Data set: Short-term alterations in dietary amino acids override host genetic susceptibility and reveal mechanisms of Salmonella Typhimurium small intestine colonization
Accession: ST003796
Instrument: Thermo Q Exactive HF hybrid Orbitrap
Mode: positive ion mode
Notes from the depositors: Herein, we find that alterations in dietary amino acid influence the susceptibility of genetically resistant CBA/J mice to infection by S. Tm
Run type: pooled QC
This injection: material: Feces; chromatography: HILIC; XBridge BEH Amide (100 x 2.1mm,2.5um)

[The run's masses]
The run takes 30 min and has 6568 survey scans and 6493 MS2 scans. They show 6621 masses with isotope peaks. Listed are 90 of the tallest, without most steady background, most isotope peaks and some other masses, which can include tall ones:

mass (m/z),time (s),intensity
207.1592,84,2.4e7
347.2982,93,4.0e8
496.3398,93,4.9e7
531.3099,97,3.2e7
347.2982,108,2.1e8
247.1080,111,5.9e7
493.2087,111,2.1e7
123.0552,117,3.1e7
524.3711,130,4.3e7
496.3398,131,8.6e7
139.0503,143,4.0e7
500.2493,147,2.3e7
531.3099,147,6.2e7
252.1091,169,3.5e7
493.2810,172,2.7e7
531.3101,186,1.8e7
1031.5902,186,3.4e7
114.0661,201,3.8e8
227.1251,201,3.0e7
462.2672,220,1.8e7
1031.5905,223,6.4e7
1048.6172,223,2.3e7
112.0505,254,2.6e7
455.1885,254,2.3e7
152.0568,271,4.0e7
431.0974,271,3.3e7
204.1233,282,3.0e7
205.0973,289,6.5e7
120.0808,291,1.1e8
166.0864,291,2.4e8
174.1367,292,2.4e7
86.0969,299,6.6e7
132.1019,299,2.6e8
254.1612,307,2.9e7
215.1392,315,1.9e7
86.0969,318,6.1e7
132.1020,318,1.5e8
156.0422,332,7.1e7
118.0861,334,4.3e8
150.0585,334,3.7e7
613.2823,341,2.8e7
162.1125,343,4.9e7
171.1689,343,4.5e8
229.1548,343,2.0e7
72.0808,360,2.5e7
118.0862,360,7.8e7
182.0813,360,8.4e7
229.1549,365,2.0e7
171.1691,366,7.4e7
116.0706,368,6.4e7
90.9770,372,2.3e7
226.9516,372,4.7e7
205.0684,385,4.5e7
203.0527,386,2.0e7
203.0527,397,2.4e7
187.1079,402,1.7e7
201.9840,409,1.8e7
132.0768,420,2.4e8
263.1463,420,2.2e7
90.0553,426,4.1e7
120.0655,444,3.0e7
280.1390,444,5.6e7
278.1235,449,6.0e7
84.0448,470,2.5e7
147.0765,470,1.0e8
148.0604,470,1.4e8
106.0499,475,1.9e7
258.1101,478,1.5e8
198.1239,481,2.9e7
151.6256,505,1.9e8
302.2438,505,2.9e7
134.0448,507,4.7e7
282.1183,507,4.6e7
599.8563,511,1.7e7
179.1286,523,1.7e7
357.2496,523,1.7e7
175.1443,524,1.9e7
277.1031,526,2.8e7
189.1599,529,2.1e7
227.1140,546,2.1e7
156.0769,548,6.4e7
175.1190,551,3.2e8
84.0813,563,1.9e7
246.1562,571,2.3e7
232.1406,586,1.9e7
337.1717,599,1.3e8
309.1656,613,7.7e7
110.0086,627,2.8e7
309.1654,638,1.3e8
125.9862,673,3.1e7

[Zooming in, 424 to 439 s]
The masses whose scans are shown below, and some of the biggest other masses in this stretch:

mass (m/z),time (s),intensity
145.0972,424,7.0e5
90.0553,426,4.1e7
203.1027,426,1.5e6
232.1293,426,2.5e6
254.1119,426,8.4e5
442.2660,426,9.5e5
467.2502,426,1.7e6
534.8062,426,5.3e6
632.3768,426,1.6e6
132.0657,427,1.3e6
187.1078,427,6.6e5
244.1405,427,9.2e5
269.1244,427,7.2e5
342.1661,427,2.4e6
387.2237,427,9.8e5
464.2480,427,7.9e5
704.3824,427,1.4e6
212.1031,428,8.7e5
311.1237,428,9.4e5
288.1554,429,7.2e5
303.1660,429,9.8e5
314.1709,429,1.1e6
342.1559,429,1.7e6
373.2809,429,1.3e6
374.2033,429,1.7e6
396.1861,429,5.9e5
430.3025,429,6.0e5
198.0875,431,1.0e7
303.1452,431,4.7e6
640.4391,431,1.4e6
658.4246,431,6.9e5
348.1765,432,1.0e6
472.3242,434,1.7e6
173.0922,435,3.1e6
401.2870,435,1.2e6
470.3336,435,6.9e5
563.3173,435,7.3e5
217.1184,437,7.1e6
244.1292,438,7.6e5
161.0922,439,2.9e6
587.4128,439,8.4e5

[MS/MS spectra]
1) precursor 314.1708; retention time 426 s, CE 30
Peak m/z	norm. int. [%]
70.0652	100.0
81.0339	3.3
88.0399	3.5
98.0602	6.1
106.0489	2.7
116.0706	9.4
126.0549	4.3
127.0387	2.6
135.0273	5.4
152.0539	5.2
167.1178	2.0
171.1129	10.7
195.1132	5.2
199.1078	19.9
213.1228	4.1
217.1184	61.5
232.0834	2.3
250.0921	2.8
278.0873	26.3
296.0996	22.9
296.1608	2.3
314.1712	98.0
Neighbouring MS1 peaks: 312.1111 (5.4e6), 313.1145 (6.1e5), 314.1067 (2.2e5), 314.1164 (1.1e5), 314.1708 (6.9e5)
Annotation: Tentatively Pro-Pro-Thr, CC(O)C(NC(=O)C1CCCN1C(=O)C1CCCN1)C(=O)O or a related isomer (C14H23N3O5, [M+H]+). Confidence 0.64. Likely class: Polypeptides.
Peaks:
  70.0652 C4H8N+
  98.0602 C5H8NO+
  116.0706 C5H10NO2+
  126.0549 C6H8NO2+
  171.1129 C8H15N2O2+
  195.1132 C10H15N2O2+
  199.1078 C9H15N2O3+
  213.1228 C10H17N2O3+
  217.1184 C9H17N2O4+ (loss of C5H7NO)
  314.1712 precursor

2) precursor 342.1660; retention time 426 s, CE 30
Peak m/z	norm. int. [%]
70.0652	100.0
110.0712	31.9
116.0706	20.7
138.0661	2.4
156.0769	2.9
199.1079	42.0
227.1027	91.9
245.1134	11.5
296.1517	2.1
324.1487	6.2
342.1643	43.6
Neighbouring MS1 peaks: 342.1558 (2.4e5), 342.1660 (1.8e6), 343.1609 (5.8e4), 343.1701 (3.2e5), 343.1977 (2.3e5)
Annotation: Likely Pro-Glu-Pro, O=C(O)CCC(NC(=O)C1CCCN1)C(=O)N1CCCC1C(=O)O or a close isomer (C15H23N3O6, [M+H]+). Confidence 0.72. Likely class: Polypeptides.
Peaks:
  70.0652 C4H8N+
  110.0712 C5H8N3+
  116.0706 C5H10NO2+
  199.1079 C9H15N2O3+
  227.1027 C10H15N2O4+
  245.1134 C10H17N2O5+ (loss of C5H7NO)
  342.1643 precursor

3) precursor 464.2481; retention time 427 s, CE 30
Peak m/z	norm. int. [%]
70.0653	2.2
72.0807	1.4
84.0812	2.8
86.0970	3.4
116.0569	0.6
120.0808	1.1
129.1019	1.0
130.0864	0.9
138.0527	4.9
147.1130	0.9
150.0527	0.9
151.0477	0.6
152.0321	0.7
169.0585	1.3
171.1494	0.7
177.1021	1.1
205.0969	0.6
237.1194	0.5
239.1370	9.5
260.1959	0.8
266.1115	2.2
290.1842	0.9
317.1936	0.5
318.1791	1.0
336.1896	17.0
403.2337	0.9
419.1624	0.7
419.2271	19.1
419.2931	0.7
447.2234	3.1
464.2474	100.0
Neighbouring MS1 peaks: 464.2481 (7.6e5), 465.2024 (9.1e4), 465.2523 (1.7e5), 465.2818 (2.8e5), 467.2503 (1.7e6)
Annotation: C20H35N5NaO6+; most likely C20H35N5O6 as [M+Na]+. No structure assigned. Confidence 0.99.
Peaks:
  70.0653 C4H8N+
  72.0807 C4H10N+
  84.0812 C5H10N+
  86.0970 C5H12N+
  120.0808 C8H10N+
  129.1019 C6H13N2O+
  130.0864 C6H12NO2+
  138.0527 C5H9NNaO2+
  147.1130 C6H15N2O2+
  150.0527 C6H9NNaO2+
  169.0585 C5H10N2NaO3+
  177.1021 C10H13N2O+
  239.1370 C10H20N2NaO3+
  266.1115 C10H17N3NaO4+
  290.1842 C14H25N3NaO2+
  318.1791 C15H25N3NaO3+
  336.1896 C15H27N3NaO4+
  419.2271 C19H32N4NaO5+ (loss of CH3NO)
  464.2474 precursor

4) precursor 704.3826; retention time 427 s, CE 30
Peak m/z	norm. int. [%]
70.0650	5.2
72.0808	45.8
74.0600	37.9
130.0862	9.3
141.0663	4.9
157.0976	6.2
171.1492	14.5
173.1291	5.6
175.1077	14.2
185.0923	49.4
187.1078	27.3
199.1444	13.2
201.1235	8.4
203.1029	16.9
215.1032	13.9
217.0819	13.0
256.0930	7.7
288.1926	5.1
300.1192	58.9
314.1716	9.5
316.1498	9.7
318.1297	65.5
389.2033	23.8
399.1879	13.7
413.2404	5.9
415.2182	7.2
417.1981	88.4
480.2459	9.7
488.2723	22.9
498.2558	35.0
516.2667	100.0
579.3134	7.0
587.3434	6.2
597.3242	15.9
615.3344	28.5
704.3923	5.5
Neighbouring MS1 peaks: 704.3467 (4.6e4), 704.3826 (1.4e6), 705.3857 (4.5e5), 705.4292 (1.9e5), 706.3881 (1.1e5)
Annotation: Small ions: 173.1291 C8H17N2O2+, 171.1492 C9H19N2O+, 157.0976 C7H13N2O2+, 130.0862 C6H12NO2+, 74.0600 C3H8NO+, 72.0808 C4H10N+, 70.0650 C4H8N+.

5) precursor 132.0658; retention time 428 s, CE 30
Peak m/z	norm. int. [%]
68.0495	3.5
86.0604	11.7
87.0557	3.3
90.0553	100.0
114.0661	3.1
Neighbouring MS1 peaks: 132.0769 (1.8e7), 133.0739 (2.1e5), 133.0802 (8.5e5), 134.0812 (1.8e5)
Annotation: C5H10NO3+; most likely C5H9NO3 as [M+H]+. No structure assigned. Confidence 0.99. Likely class: Carboxylic acids and derivatives.
Peaks:
  86.0604 C4H8NO+ (loss of CH2O2)
  90.0553 C3H8NO2+ (loss of C2H2O)
Chance of each structure for C5H9NO3 [M+H]+:
  0.28 N-acetylalanine, CC(=O)NC(C)C(=O)O
  0.72 other

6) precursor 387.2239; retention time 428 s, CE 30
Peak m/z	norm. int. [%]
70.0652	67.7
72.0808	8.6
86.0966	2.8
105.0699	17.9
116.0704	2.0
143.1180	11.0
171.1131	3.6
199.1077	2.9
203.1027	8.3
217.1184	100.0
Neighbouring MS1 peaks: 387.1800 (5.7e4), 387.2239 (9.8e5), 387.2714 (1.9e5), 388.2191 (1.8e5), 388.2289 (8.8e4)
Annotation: C17H31N4O6+; most likely C17H30N4O6 as [M+H]+. No structure assigned. Confidence 1.00. Likely class: Polypeptides.
Peaks:
  70.0652 C4H8N+
  72.0808 C4H10N+
  105.0699 C8H9+
  143.1180 C7H15N2O+
  203.1027 C8H15N2O4+
  217.1184 C9H17N2O4+
Chance of each structure for C17H30N4O6 [M+H]+:
  0.06 CCC(C)C(NC(=O)CN)C(=O)N1CCCC1C(=O)NC(C(=O)O)C(C)O (in silico)
  0.04 CC(C)CC(NC(=O)CN)C(=O)N1CCCC1C(=O)NC(C(=O)O)C(C)O (in silico)
  0.90 other

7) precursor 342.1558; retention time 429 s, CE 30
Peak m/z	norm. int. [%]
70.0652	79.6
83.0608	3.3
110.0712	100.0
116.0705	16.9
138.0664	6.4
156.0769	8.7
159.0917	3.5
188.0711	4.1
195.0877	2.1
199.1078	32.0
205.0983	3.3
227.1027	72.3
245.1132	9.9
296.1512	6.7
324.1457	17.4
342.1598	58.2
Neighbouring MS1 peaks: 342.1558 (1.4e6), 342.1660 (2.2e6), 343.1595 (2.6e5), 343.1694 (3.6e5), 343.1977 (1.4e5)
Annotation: Small ions: 156.0769 C6H10N3O2+, 138.0664 C6H8N3O+, 116.0705 C5H10NO2+, 110.0712 C5H8N3+, 70.0652 C4H8N+. Commonly read as 110.0712 (histidine immonium), 70.0652 (proline immonium), though other structures fit. The spectrum may be mixed.

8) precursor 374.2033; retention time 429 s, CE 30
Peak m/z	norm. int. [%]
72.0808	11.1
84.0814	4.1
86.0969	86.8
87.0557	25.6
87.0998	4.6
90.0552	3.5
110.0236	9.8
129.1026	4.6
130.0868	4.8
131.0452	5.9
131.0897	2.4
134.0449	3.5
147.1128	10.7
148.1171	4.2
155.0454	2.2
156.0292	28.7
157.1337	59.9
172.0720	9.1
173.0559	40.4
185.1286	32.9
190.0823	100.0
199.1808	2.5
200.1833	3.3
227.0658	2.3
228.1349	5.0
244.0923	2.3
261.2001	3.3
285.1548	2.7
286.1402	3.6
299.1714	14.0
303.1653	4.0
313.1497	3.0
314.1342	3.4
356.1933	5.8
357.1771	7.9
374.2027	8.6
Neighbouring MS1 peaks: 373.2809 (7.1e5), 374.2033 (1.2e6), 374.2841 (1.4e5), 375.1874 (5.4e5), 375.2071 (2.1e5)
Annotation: C15H28N5O6+; most likely C15H27N5O6 as [M+H]+. No structure assigned. Confidence 1.00. Likely class: Polypeptides.
Peaks:
  72.0808 C4H10N+
  84.0814 C5H10N+
  86.0969 C5H12N+
  87.0557 C3H7N2O+
  110.0236 C5H4NO2+
  129.1026 C6H13N2O+
  130.0868 C6H12NO2+
  131.0452 C4H7N2O3+
  147.1128 C6H15N2O2+
  156.0292 C6H6NO4+
  157.1337 C8H17N2O+
  172.0720 C6H10N3O3+
  173.0559 C6H9N2O4+
  185.1286 C9H17N2O2+
  190.0823 C6H12N3O4+
  228.1349 C10H18N3O3+
  299.1714 C13H23N4O4+ (loss of C2H5NO2)
  356.1933 C15H26N5O5+ (loss of H2O)
  357.1771 C15H25N4O6+ (loss of NH3)
  374.2027 precursor

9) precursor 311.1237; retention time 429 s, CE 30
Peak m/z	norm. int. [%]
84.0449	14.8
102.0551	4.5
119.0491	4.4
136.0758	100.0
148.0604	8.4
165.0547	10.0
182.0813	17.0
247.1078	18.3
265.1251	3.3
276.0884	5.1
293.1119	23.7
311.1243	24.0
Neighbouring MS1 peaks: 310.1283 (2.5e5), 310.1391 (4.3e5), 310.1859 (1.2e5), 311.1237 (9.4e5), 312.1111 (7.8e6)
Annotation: Formula C14H18N2O6, ion [M+H]+. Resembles alpha-Glutamyl-Tyrosine (NC(CCC(=O)O)C(O)=NC(Cc1ccc(O)cc1)C(=O)O) but not peak for peak; possibly an isomer. Class: Organic acids and derivatives / Carboxylic acids and derivatives.
Peaks:
  84.0449 C4H6NO+
  102.0551 C4H8NO2+
  136.0758 C8H10NO+
  165.0547 C9H9O3+
  182.0813 C9H12NO3+
  247.1078 C13H15N2O3+ (loss of CH2O2 + H2O)
  311.1243 precursor

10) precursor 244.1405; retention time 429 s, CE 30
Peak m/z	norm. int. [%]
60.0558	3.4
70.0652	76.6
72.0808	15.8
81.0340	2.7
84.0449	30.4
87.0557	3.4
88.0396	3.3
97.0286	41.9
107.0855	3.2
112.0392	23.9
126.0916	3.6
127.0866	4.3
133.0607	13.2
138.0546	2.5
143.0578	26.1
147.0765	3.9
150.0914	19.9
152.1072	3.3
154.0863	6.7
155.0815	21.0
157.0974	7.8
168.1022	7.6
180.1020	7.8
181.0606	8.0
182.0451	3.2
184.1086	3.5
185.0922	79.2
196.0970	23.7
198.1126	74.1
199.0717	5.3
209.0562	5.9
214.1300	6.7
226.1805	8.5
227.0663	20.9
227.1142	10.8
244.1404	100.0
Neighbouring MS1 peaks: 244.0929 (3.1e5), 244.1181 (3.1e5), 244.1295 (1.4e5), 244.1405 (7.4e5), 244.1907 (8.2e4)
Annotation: Tentative composition C9H18N5O3+. Confidence 0.69. Likely class: Carboxylic acids and derivatives. The spectrum may be mixed.
Peaks:
  70.0652 C4H8N+
  72.0808 C4H10N+
  84.0449 C4H6NO+
  87.0557 C3H7N2O+
  88.0396 C3H6NO2+
  97.0286 C5H5O2+
  112.0392 C5H6NO2+
  126.0916 C7H12NO+
  127.0866 C6H11N2O+
  133.0607 C4H9N2O3+
  147.0765 C5H11N2O3+ (loss of C4H7N3)
  155.0815 C7H11N2O2+ (loss of C2H7N3O)
  157.0974 C7H13N2O2+ (loss of C2H5N3O)
  184.1086 C8H14N3O2+ (loss of CH4N2O)
  185.0922 C8H13N2O3+ (loss of CH5N3)
  214.1300 C8H16N5O2+ (loss of CH2O)
  227.1142 C9H15N4O3+ (loss of NH3)
  244.1404 precursor

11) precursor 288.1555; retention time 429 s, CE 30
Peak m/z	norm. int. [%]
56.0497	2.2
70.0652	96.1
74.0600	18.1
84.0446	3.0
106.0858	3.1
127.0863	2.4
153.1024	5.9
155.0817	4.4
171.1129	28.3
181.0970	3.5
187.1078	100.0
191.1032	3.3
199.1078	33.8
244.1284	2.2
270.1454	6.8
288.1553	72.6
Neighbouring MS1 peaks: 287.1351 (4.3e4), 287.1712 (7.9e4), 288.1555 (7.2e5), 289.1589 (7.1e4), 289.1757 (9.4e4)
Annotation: Level 3: related to the [M+H]+ ion of H-thr-pro-oh, CC(O)C(N)C(=O)N1CCCC1C(=O)O, with +C3H5NO (+71.0371 Da). That gives C12H21N3O5 ([M+H]+). Treat the relationship as a lead only.
Peaks:
  56.0497 C3H6N+
  70.0652 C4H8N+
  74.0600 C3H8NO+
  84.0446 C4H6NO+
  127.0863 C6H11N2O+
  153.1024 C8H13N2O+
  155.0817 C7H11N2O2+
  171.1129 C8H15N2O2+
  181.0970 C9H13N2O2+
  187.1078 C8H15N2O3+
  199.1078 C9H15N2O3+ (loss of C3H7NO2)
  270.1454 C12H20N3O4+ (loss of H2O)
  288.1553 precursor

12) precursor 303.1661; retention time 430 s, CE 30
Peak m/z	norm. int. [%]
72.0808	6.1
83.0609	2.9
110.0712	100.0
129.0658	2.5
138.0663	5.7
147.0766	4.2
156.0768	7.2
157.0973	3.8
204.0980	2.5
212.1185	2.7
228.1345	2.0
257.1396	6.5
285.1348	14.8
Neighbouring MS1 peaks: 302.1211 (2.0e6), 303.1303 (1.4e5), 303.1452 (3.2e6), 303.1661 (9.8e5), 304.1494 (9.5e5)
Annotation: C12H23N4O5+; most likely C12H22N4O5 as [M+H]+. No structure assigned. Confidence 0.94.
Peaks:
  72.0808 C4H10N+
  110.0712 C5H8N3+
  138.0663 C6H8N3O+
  147.0766 C5H11N2O3+
  156.0768 C6H10N3O2+

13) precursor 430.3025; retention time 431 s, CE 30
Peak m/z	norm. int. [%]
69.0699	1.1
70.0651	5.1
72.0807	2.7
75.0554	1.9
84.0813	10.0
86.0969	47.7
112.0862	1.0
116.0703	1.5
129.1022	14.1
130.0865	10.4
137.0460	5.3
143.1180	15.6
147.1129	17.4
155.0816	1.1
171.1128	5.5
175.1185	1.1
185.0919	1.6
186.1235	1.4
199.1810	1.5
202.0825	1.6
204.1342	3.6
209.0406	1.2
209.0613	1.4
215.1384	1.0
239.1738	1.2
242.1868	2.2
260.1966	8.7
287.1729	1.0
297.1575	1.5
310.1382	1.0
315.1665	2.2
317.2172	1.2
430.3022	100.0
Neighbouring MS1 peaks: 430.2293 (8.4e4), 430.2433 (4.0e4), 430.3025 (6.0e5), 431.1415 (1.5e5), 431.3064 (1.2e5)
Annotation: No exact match. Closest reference: isoleucylisoleucyllysine, CCC(C)C(N)C(=O)NC(C(=O)NC(CCCCN)C(=O)O)C(C)CC ([M+H]+ 373.2809), shifted by +57.0215 (+C2H3NO). Likely C20H39N5O5, observed as [M+H]+. The link is tentative.
Peaks:
  70.0651 C4H8N+
  72.0807 C4H10N+
  84.0813 C5H10N+
  86.0969 C5H12N+
  116.0703 C5H10NO2+
  129.1022 C6H13N2O+
  130.0865 C6H12NO2+
  143.1180 C7H15N2O+
  147.1129 C6H15N2O2+
  185.0919 C8H13N2O3+
  186.1235 C8H16N3O2+
  199.1810 C11H23N2O+
  204.1342 C8H18N3O3+
  242.1868 C12H24N3O2+
  260.1966 C12H26N3O3+
  430.3022 precursor

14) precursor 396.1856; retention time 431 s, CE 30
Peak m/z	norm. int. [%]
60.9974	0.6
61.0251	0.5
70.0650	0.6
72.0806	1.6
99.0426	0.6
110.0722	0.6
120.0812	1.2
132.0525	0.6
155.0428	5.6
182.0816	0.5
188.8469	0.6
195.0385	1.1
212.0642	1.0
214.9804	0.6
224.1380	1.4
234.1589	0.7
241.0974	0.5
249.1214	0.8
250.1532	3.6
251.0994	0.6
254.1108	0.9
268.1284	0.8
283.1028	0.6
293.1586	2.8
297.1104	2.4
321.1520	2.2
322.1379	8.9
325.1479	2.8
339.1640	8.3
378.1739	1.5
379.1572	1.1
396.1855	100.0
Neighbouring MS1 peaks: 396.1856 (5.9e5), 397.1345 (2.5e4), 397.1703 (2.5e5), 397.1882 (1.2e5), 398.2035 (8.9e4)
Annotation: Elutes with scan 8, and the two masses fit one molecule, C15H27N5O6, as [M+H]+ there and [M+Na]+ here. That would make the ion C15H27N5NaO6+.
Peaks:
  70.0650 C4H8N+
  72.0806 C4H10N+
  110.0722 C5H8N3+
  120.0812 C8H10N+
  155.0428 C4H8N2NaO3+
  182.0816 C9H12NO3+
  195.0385 C6H8N2NaO4+
  212.0642 C6H11N3NaO4+
  224.1380 C9H19N3NaO2+
  241.0974 C14H13N2O2+
  249.1214 C11H18N2NaO3+
  250.1532 C11H21N3NaO2+
  251.0994 C7H15N4O6+
  254.1108 C9H17N3NaO4+
  293.1586 C12H22N4NaO3+
  322.1379 C13H21N3NaO5+ (loss of C2H6N2O)
  325.1479 C12H22N4NaO5+ (loss of C3H5NO)
  339.1640 C13H24N4NaO5+ (loss of C2H3NO)
  396.1855 precursor

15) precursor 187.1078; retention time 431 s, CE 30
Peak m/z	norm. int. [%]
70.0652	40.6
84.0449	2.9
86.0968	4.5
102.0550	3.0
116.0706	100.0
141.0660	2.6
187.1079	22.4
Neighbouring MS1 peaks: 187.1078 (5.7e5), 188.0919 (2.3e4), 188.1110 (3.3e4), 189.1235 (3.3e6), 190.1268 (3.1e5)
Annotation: Comes out with scan 11, whose fragments include this mass, so it may be a piece formed before the scan. Going by this scan only: The ion is C8H15N2O3+. Confidence 1.00. Likely class: Carboxylic acids and derivatives.
Peaks:
  70.0652 C4H8N+
  86.0968 C5H12N+
  116.0706 C5H10NO2+ (loss of C3H5NO)
  187.1079 precursor

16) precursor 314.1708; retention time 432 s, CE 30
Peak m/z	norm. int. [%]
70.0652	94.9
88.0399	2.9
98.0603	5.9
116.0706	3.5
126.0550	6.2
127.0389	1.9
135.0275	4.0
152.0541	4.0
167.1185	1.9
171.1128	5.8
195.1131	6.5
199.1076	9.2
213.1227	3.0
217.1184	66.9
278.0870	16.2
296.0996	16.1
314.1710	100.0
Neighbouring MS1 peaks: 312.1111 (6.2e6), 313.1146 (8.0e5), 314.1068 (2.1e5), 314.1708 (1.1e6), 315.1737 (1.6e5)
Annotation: Tentatively Pro-Pro-Thr, CC(O)C(NC(=O)C1CCCN1C(=O)C1CCCN1)C(=O)O or a related isomer (C14H23N3O5, [M+H]+). Confidence 0.66.
Peaks:
  70.0652 C4H8N+
  98.0603 C5H8NO+
  126.0550 C6H8NO2+
  171.1128 C8H15N2O2+
  195.1131 C10H15N2O2+
  199.1076 C9H15N2O3+
  217.1184 C9H17N2O4+ (loss of C5H7NO)
  314.1710 precursor

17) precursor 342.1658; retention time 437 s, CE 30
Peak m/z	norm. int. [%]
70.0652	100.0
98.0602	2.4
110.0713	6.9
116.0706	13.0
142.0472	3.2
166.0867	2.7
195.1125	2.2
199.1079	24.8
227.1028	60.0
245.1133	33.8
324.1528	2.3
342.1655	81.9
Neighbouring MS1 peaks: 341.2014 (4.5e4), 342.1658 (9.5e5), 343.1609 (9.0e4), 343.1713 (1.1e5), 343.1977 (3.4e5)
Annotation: Likely Pro-Glu-Pro, O=C(O)CCC(NC(=O)C1CCCN1)C(=O)N1CCCC1C(=O)O or a close isomer (C15H23N3O6, [M+H]+). Confidence 0.71.
Peaks:
  70.0652 C4H8N+
  110.0713 C5H8N3+
  116.0706 C5H10NO2+
  199.1079 C9H15N2O3+
  227.1028 C10H15N2O4+
  245.1133 C10H17N2O5+ (loss of C5H7NO)
  342.1655 precursor

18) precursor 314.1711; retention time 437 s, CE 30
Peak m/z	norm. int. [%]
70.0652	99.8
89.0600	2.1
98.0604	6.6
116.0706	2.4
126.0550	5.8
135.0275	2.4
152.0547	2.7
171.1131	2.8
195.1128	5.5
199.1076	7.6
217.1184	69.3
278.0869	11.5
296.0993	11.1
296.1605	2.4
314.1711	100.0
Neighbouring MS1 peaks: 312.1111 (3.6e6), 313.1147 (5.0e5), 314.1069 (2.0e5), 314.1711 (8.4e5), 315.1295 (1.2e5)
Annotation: Tentatively Pro-Pro-Thr, CC(O)C(NC(=O)C1CCCN1C(=O)C1CCCN1)C(=O)O or a related isomer (C14H23N3O5, [M+H]+). Confidence 0.67. Likely class: Polypeptides.
Peaks:
  70.0652 C4H8N+
  98.0604 C5H8NO+
  126.0550 C6H8NO2+
  195.1128 C10H15N2O2+
  199.1076 C9H15N2O3+
  217.1184 C9H17N2O4+ (loss of C5H7NO)
  314.1711 precursor

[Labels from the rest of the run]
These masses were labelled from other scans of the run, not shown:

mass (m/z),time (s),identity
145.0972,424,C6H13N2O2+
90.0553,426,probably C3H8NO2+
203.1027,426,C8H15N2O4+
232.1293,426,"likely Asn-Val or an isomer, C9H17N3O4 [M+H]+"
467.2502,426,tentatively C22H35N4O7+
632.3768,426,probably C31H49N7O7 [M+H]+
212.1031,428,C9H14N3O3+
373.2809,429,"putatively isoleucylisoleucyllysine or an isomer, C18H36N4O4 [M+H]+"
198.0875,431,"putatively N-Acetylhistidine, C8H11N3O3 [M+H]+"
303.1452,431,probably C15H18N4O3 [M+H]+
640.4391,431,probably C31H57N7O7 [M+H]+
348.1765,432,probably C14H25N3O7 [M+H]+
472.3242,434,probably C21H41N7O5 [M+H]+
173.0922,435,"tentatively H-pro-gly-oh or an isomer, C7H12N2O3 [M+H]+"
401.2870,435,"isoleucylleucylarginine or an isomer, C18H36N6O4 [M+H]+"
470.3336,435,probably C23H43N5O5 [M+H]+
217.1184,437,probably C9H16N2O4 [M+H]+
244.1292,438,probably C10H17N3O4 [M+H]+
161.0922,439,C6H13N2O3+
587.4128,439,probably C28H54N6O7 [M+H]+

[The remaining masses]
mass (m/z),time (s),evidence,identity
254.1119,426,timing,probably [M+Na]+ of the molecule that gives 232.1293 (likely Asn-Val or an isomer)
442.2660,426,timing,probably [M+H]+ of the molecule that gives 464.2480 (C20H35N5O6)
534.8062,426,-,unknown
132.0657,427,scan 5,probably C5H9NO3 [M+H]+
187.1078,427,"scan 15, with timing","C8H15N2O3+, probably an in-source fragment of the molecule that gives 288.1554 (C12H21N3O5)"
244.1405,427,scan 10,tentatively C9H18N5O3+ (the spectrum may be mixed)
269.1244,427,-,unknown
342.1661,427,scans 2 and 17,"likely Pro-Glu-Pro or an isomer, C15H23N3O6 [M+H]+"
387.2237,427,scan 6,probably C17H30N4O6 [M+H]+
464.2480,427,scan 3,probably C20H35N5O6 [M+Na]+
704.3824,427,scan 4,unknown
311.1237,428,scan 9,"tentatively alpha-Glutamyl-Tyrosine or an isomer, C14H18N2O6 [M+H]+"
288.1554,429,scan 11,probably C12H21N3O5 [M+H]+
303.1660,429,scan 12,probably C12H22N4O5 [M+H]+
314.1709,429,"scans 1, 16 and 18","tentatively Pro-Pro-Thr or an isomer, C14H23N3O5 [M+H]+"
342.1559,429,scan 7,unknown
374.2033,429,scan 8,probably C15H27N5O6 [M+H]+
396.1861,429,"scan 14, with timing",probably [M+Na]+ of the molecule that gives 374.2033 (C15H27N5O6)
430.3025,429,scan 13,probably C20H39N5O5 [M+H]+
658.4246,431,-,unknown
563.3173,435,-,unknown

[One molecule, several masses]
- At 426 s, 2 masses probably come from one molecule, likely Asn-Val or an isomer (C9H17N3O4): 232.1293 [M+H]+ and 254.1119 [M+Na]+.
- At 427 s, 2 masses probably come from one molecule, C20H35N5O6: 464.2480 [M+Na]+ and 442.2660 [M+H]+.
- At 429 s, 2 masses probably come from one molecule, C15H27N5O6: 374.2033 [M+H]+ and 396.1861 [M+Na]+.
- At 429 s, 2 masses probably come from one molecule, C12H21N3O5: 288.1554 [M+H]+ and 187.1078 fragment.